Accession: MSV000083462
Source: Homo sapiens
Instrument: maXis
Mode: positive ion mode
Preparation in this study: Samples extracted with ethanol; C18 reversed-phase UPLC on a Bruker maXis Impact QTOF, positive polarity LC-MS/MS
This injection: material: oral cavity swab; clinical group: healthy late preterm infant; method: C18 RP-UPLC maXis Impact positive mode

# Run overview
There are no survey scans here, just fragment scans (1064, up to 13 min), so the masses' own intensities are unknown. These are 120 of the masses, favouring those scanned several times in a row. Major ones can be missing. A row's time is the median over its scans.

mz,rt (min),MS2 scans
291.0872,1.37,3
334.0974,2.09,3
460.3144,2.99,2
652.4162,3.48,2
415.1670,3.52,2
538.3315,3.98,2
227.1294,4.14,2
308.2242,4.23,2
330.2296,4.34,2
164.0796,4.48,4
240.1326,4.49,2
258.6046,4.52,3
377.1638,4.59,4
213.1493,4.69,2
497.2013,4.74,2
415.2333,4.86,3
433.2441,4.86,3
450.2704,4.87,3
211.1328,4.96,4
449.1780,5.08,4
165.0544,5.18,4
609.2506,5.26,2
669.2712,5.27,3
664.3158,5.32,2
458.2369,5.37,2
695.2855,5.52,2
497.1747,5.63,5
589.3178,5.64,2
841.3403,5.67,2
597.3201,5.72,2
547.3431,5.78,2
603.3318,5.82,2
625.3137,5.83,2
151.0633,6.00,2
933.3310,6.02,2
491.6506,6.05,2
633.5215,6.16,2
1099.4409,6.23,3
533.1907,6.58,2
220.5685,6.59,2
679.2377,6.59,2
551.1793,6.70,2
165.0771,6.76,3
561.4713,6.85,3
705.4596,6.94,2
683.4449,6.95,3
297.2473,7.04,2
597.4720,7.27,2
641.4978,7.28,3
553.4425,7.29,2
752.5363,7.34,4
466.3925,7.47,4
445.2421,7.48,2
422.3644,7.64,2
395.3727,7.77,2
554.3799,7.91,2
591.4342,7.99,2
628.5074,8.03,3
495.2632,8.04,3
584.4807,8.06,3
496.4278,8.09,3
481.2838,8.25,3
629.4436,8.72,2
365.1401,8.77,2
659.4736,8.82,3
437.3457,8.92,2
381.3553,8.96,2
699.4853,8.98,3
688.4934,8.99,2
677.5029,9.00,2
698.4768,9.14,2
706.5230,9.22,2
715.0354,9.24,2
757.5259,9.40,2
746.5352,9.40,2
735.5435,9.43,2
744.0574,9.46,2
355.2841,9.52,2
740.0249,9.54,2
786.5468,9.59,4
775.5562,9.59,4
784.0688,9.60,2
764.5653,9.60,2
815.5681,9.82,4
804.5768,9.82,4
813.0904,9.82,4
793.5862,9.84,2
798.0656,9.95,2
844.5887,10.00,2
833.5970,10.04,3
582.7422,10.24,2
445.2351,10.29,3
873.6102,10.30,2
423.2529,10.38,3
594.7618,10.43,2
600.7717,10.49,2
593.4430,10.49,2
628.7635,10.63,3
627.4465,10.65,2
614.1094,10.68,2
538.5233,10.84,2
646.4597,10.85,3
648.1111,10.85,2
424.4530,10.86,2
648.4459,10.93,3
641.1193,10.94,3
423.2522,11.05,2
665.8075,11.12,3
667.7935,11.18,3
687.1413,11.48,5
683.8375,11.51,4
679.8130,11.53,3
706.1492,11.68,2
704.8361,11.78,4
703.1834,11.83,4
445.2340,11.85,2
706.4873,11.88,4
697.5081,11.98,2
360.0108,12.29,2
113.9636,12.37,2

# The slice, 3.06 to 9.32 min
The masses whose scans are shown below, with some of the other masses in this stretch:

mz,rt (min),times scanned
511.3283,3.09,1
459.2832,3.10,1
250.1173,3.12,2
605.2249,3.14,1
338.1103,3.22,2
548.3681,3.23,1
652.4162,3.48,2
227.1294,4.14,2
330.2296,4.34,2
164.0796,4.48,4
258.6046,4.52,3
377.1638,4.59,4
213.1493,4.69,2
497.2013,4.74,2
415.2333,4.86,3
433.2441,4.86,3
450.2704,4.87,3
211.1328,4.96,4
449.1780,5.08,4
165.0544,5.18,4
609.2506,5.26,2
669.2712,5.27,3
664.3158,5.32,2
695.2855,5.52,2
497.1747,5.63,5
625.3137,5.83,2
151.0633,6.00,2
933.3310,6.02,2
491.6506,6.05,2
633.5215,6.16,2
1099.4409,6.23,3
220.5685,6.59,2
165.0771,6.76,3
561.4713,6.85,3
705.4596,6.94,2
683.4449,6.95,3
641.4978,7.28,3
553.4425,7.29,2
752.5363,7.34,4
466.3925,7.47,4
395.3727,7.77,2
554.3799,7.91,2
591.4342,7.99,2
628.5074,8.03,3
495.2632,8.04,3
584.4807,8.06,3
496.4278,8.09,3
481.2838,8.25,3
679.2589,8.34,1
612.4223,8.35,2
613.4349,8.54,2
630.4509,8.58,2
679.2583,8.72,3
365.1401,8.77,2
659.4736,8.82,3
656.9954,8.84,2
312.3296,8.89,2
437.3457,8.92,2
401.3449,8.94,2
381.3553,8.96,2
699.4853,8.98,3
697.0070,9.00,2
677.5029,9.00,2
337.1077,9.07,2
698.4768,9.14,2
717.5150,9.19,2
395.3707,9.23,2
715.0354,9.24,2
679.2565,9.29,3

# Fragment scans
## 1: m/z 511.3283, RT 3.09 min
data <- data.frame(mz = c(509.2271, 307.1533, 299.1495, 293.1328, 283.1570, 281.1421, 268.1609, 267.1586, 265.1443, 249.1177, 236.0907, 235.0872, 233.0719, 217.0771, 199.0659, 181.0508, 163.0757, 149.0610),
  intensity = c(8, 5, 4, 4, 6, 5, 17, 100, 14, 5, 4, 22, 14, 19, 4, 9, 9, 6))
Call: Ion formula C26H48NaO8+; adduct and structure open. A better scan would help confirm this. Estimated probability 0.96.
Peak formulas, by exact mass: 307.1533 = C15H24NaO5+ | 283.1570 = C15H23O5+ | 281.1421 = C15H21O5+ | 181.0508 = C9H9O4+ | 149.0610 = C9H9O2+

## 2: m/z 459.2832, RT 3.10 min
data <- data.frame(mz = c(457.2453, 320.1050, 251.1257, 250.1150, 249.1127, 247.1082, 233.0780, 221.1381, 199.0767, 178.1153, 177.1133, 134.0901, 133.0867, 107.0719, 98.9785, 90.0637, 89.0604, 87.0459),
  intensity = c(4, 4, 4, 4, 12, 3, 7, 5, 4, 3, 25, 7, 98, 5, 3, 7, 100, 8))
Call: Likely decaethylene glycol, OCCOCCOCCOCCOCCOCCOCCOCCOCCOCCO (C20H42O11, [M+H]+). Estimated probability 0.88. Class: Organooxygen compounds.
Peak formulas, by exact mass: 249.1127 = C14H17O4+ | 221.1381 = C10H21O5+ (piece *CCOCCOCCOCCOCCO) | 177.1133 = C8H17O4+ (piece *CCOCCOCCOCCO) | 133.0867 = C6H13O3+ (piece *CCOCCOCCO) | 107.0719 = C4H11O3+ (piece *OCCOCCO) | 89.0604 = C4H9O2+ (piece *CCOCCO) | 87.0459 = C4H7O2+
Chance of each structure for C20H42O11 [M+H]+: 0.88 decaethylene glycol, OCCOCCOCCOCCOCCOCCOCCOCCOCCOCCO | 0.12 other

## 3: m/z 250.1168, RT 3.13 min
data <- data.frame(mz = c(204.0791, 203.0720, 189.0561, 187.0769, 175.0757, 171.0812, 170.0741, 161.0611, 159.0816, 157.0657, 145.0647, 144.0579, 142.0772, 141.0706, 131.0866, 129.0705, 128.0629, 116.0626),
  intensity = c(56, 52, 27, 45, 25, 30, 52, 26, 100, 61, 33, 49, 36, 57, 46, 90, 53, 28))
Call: Ion formula C14H17O4+; adduct and structure open. The selected precursor is its M+1 isotope peak. Estimated probability 0.98.

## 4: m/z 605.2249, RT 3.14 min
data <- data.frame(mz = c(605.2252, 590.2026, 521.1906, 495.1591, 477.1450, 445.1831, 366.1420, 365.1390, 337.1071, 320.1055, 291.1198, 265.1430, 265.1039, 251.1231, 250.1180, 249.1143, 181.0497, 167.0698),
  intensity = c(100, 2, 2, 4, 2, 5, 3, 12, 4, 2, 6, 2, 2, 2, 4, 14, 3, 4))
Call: Ion C28H38NaO13+, likely [M+Na]+ of C28H38O13; structure open. A better scan would help confirm this. Estimated probability 0.87.
Peak formulas, by exact mass: 605.2252 = precursor | 477.1450 = C23H25O11+ | 365.1390 = C20H22NaO5+ | 337.1071 = C18H18NaO5+ | 249.1143 = C14H17O4+

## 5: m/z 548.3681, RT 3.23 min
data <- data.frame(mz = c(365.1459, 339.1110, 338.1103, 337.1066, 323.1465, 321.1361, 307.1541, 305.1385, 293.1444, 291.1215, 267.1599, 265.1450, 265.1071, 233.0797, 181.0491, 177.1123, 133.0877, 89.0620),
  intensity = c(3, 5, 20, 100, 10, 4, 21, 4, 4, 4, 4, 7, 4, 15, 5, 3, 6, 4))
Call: Ion formula C24H54NO12+; adduct and structure open. A better scan would help confirm this. Much of the strong signal is not assigned to this ion.

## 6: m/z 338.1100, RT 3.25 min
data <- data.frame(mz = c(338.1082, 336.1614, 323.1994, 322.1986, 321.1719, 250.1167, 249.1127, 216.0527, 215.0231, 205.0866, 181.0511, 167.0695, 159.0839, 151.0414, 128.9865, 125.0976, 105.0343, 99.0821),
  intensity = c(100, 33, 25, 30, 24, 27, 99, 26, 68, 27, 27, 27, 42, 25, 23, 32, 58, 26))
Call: Tentatively Diethylene glycol dibenzoate, O=C(OCCOCCOC(=O)c1ccccc1)c1ccccc1 (C18H18O5, [M+Na]+). The selected precursor is its M+1 isotope peak. Estimated probability 0.59.

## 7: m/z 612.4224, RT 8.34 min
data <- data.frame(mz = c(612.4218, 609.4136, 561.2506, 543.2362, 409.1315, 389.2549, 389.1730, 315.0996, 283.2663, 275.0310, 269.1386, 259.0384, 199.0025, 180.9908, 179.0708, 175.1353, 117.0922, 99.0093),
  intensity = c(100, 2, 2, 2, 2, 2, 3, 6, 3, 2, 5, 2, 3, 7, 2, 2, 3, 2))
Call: By mass alone: 99.0093 C4H3O3+.

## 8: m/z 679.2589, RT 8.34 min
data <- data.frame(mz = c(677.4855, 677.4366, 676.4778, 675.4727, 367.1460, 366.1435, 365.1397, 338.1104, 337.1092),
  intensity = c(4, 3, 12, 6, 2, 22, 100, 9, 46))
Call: Ranked ion formulas (unconfirmed): C33H43O15+ 0.18; C40H39O10+ 0.11.

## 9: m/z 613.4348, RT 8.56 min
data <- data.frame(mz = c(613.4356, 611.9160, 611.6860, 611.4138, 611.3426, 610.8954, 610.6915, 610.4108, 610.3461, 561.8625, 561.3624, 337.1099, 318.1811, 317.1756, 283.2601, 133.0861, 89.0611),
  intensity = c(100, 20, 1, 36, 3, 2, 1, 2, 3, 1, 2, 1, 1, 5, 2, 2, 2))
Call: Ion formula C32H62NaO9+; adduct and structure open. Another ion of the same compound would help confirm this.

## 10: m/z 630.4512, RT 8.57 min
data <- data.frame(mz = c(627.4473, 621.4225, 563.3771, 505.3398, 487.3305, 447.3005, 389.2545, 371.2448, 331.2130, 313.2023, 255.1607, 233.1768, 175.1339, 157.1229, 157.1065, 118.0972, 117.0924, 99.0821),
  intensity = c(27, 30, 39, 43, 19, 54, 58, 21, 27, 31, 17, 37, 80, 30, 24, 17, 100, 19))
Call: Ion formula probably C32H65NNaO9+. Another ion of the same compound would help confirm this. Estimated probability 0.51.
Peak formulas, by exact mass: 487.3305 = C24H48NaO8+ loss of C8H17NO | 447.3005 = C23H43O8+ | 371.2448 = C18H36NaO6+ | 233.1768 = C12H25O4+ | 175.1339 = C9H19O3+ | 157.1229 = C9H17O2+ | 117.0924 = C6H13O2+ | 99.0821 = C6H11O+

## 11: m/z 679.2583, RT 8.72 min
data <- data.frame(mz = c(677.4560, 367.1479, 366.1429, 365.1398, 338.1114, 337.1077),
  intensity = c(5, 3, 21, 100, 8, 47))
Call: Ranked ion formulas (unconfirmed): C40H39O10+ 0.15.

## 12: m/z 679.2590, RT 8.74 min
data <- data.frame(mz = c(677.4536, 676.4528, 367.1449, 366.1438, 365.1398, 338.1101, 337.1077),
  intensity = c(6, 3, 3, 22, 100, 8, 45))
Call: Ranked ion formulas (unconfirmed): C31H44NaO15+ 0.09.

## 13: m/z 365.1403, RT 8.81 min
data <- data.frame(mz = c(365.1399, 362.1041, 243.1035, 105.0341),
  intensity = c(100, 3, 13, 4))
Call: Ion formula probably C22H21O5+. Estimated probability 0.63.
Peak formulas, by exact mass: 365.1399 = precursor | 243.1035 = C15H15O3+ loss of C7H6O2 | 105.0341 = C7H5O+

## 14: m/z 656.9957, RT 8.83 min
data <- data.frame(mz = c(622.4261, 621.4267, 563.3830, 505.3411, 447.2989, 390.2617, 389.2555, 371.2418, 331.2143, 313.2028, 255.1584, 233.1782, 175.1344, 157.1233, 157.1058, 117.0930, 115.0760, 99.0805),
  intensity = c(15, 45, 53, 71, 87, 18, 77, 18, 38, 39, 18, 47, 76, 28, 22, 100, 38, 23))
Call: No confident match or formula.

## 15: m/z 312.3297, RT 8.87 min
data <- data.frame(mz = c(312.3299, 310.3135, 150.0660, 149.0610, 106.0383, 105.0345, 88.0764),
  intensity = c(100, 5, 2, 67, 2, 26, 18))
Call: Ion formula C20H42NO+; adduct and structure open. A better scan would help confirm this.

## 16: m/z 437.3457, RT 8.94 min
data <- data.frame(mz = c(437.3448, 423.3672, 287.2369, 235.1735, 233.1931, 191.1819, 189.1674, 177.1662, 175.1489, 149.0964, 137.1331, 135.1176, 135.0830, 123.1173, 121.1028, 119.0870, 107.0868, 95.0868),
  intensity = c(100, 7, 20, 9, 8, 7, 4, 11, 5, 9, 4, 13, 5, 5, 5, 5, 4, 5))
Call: Ion C30H45O2+, likely [M+H]+ of C30H44O2; structure open. A better scan would help confirm this. Estimated probability 0.76.
Peak formulas, by exact mass: 437.3448 = precursor | 287.2369 = C20H31O+ loss of C10H14O | 233.1931 = C16H25O+ | 191.1819 = C14H23+ | 177.1662 = C13H21+ | 175.1489 = C13H19+ | 149.0964 = C10H13O+ | 137.1331 = C10H17+ | 135.1176 = C10H15+ | 123.1173 = C9H15+ | 121.1028 = C9H13+ | 119.0870 = C9H11+ | 107.0868 = C8H11+ | 95.0868 = C7H11+
Chance of each structure for C30H44O2 [M+H]+: 0.09 CC1CCC2(C)CCC3(C)C(=CC(=O)C4C5(C)C=CC(=O)C(C)(C)C5CCC43C)C2C1C (in silico) | 0.09 CC1(C)CCC2(C)CCC3(C)C(=CC(=O)C4C5(C)C=CC(=O)C(C)(C)C5CCC43C)C2C1 (in silico) | 0.82 other

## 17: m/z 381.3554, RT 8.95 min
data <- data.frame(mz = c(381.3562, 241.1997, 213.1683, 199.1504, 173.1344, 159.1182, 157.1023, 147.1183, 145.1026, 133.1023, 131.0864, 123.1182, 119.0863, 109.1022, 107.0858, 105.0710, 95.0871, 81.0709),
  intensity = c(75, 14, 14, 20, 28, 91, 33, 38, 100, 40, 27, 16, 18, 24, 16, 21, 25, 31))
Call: Ion C28H45+, likely [M+H-2H2O]+ of C28H48O2; structure open. Estimated probability 0.72.
Peak formulas, by exact mass: 381.3562 = precursor | 199.1504 = C15H19+ loss of C13H26 | 173.1344 = C13H17+ | 159.1182 = C12H15+ | 157.1023 = C12H13+ | 147.1183 = C11H15+ | 145.1026 = C11H13+ | 133.1023 = C10H13+ | 131.0864 = C10H11+ | 123.1182 = C9H15+ | 119.0863 = C9H11+ | 109.1022 = C8H13+ | 107.0858 = C8H11+ | 105.0710 = C8H9+ | 95.0871 = C7H11+ | 81.0709 = C6H9+

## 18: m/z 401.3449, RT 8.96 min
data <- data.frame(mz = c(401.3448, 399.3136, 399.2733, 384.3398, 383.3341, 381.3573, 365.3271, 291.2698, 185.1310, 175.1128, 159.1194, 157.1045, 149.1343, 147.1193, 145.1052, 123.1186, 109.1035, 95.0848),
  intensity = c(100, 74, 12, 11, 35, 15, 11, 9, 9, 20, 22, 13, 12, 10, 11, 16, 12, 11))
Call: Ion formula C27H45O2+; adduct and structure open. A better scan would help confirm this.

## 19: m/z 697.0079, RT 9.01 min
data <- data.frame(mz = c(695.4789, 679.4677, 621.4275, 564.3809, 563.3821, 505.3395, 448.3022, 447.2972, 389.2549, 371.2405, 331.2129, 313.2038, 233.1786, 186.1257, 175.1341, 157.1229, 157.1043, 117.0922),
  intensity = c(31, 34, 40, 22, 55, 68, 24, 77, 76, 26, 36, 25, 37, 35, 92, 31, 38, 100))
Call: No confident match or formula.

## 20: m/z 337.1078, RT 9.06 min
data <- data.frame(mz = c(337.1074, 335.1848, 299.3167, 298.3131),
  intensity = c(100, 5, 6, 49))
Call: Ion formula probably C18H18NaO5+. A better scan would help confirm this.

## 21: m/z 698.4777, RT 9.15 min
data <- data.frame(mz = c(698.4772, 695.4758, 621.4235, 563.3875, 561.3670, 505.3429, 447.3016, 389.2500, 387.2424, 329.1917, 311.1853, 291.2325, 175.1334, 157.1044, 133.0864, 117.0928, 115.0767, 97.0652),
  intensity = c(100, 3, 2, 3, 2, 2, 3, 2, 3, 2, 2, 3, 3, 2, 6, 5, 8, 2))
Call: Ion C38H69NO8P+, likely [M+H]+ of C38H68NO8P; structure open. A better scan would help confirm this. Estimated probability 0.76.
Peak formulas, by exact mass: 698.4772 = precursor | 563.3875 = C33H56O5P+ loss of C5H13NO3 | 311.1853 = C17H27O5+ | 291.2325 = C19H31O2+ | 175.1334 = C9H19O3+ | 117.0928 = C6H13O2+ | 115.0767 = C6H11O2+ | 97.0652 = C6H9O+

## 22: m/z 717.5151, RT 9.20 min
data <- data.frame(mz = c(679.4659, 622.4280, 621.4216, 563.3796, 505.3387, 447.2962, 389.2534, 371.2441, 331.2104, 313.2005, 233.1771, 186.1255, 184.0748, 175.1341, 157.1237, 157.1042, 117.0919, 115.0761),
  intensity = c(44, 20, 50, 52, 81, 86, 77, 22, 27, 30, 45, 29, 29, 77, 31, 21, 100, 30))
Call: Ranked ion formulas (unconfirmed): C46H69O6+ 0.16; C39H74O9P+ 0.14.

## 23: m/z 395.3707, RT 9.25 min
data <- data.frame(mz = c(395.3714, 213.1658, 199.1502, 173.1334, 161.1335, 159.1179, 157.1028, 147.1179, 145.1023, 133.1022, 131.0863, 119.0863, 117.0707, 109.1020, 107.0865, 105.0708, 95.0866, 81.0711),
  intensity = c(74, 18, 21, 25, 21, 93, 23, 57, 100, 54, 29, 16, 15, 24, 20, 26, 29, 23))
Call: Ion formula probably C29H47+. Estimated probability 0.88. Class: Steroids and steroid derivatives.
Peak formulas, by exact mass: 395.3714 = precursor | 213.1658 = C16H21+ loss of C13H26 | 199.1502 = C15H19+ loss of C14H28 | 173.1334 = C13H17+ | 161.1335 = C12H17+ | 159.1179 = C12H15+ | 157.1028 = C12H13+ | 147.1179 = C11H15+ | 145.1023 = C11H13+ | 133.1022 = C10H13+ | 131.0863 = C10H11+ | 119.0863 = C9H11+ | 117.0707 = C9H9+ | 109.1020 = C8H13+ | 107.0865 = C8H11+ | 105.0708 = C8H9+ | 95.0866 = C7H11+ | 81.0711 = C6H9+
Chance of each structure: 0.19 Ikshusterol, CCC(CCC(C)C1CCC2C3C(O)C=C4CC(O)CCC4(C)C3CCC12C)C(C)C as [M+H-2H2O]+ | 0.04 Stigmast-4-ene-3,6-diol, CCC(CCC(C)C1CCC2C3CC(O)C4=CC(O)CCC4(C)C3CCC12C)C(C)C as [M+H-2H2O]+ | 0.04 CCC(CCC(C)C1CCC2C3C=CC4=CC=CCC4(C)C3CCC12C)C(C)C as [M+H]+ | 0.73 other

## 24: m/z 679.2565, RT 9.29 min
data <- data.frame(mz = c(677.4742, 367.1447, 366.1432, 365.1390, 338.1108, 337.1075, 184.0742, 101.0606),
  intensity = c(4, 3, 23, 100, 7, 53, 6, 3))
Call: Ranked ion formulas (unconfirmed): C40H39O10+ 0.14.

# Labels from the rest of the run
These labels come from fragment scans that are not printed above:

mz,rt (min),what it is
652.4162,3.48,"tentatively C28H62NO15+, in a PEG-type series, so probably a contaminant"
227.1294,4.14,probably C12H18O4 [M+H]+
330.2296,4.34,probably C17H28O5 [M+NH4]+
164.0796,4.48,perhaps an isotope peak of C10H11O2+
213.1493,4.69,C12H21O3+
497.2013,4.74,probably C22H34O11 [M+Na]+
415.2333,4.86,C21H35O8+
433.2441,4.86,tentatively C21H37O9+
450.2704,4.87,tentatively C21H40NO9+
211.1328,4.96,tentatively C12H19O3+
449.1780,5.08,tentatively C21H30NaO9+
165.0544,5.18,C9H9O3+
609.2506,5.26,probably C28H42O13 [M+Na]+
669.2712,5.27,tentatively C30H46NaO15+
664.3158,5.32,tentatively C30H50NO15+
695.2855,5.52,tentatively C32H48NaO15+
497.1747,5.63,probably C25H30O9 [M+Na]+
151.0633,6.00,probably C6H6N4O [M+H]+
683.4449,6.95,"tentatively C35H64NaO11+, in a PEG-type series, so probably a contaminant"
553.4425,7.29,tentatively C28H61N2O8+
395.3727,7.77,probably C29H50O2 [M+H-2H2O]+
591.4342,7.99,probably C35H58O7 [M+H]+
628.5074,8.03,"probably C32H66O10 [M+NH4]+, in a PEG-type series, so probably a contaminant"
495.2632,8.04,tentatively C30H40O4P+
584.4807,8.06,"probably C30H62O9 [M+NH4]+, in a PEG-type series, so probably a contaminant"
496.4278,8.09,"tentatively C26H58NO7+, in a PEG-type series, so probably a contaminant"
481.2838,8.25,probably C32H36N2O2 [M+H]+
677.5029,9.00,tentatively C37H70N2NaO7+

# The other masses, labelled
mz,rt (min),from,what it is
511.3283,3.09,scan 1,probably C26H48NaO8+
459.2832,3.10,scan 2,"likely decaethylene glycol, C20H42O11 [M+H]+, usually a lab contaminant"
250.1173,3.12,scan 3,perhaps an isotope peak of C14H17O4+
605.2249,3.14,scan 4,probably C28H38O13 [M+Na]+
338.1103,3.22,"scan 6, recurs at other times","perhaps an isotope peak of C18H18NaO5+ (perhaps background, or a peak's tail)"
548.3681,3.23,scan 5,probably C24H54NO12+ (the spectrum may be mixed)
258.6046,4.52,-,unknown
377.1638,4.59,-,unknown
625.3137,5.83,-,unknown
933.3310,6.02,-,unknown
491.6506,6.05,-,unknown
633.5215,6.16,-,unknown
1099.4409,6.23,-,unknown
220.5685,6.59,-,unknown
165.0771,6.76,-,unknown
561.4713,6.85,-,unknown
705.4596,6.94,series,"likely an ethoxylated polymer, one of a series 44.026 Da apart in neutral mass"
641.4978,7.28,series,"likely an ethoxylated polymer, one of a series 44.026 Da apart in neutral mass"
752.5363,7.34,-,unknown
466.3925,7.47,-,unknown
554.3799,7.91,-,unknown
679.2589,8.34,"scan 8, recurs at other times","unknown (perhaps background, or a peak's tail)"
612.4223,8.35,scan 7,unknown
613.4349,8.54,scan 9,probably C32H62NaO9+
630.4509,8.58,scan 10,tentatively C32H65NNaO9+
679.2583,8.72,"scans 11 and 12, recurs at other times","unknown (perhaps background, or a peak's tail)"
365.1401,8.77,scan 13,tentatively C22H21O5+
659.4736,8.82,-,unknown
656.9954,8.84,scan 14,unknown
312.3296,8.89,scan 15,probably C20H42NO+
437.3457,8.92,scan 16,probably C30H44O2 [M+H]+
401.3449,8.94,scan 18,probably C27H45O2+
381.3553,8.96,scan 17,probably C28H48O2 [M+H-2H2O]+
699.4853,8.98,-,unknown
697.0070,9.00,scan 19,unknown
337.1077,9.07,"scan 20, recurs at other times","tentatively C18H18NaO5+ (perhaps background, or a peak's tail)"
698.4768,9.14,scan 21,probably C38H68NO8P [M+H]+
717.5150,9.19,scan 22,unknown
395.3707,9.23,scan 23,tentatively C29H47+
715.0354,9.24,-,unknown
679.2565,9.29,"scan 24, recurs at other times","unknown (perhaps background, or a peak's tail)"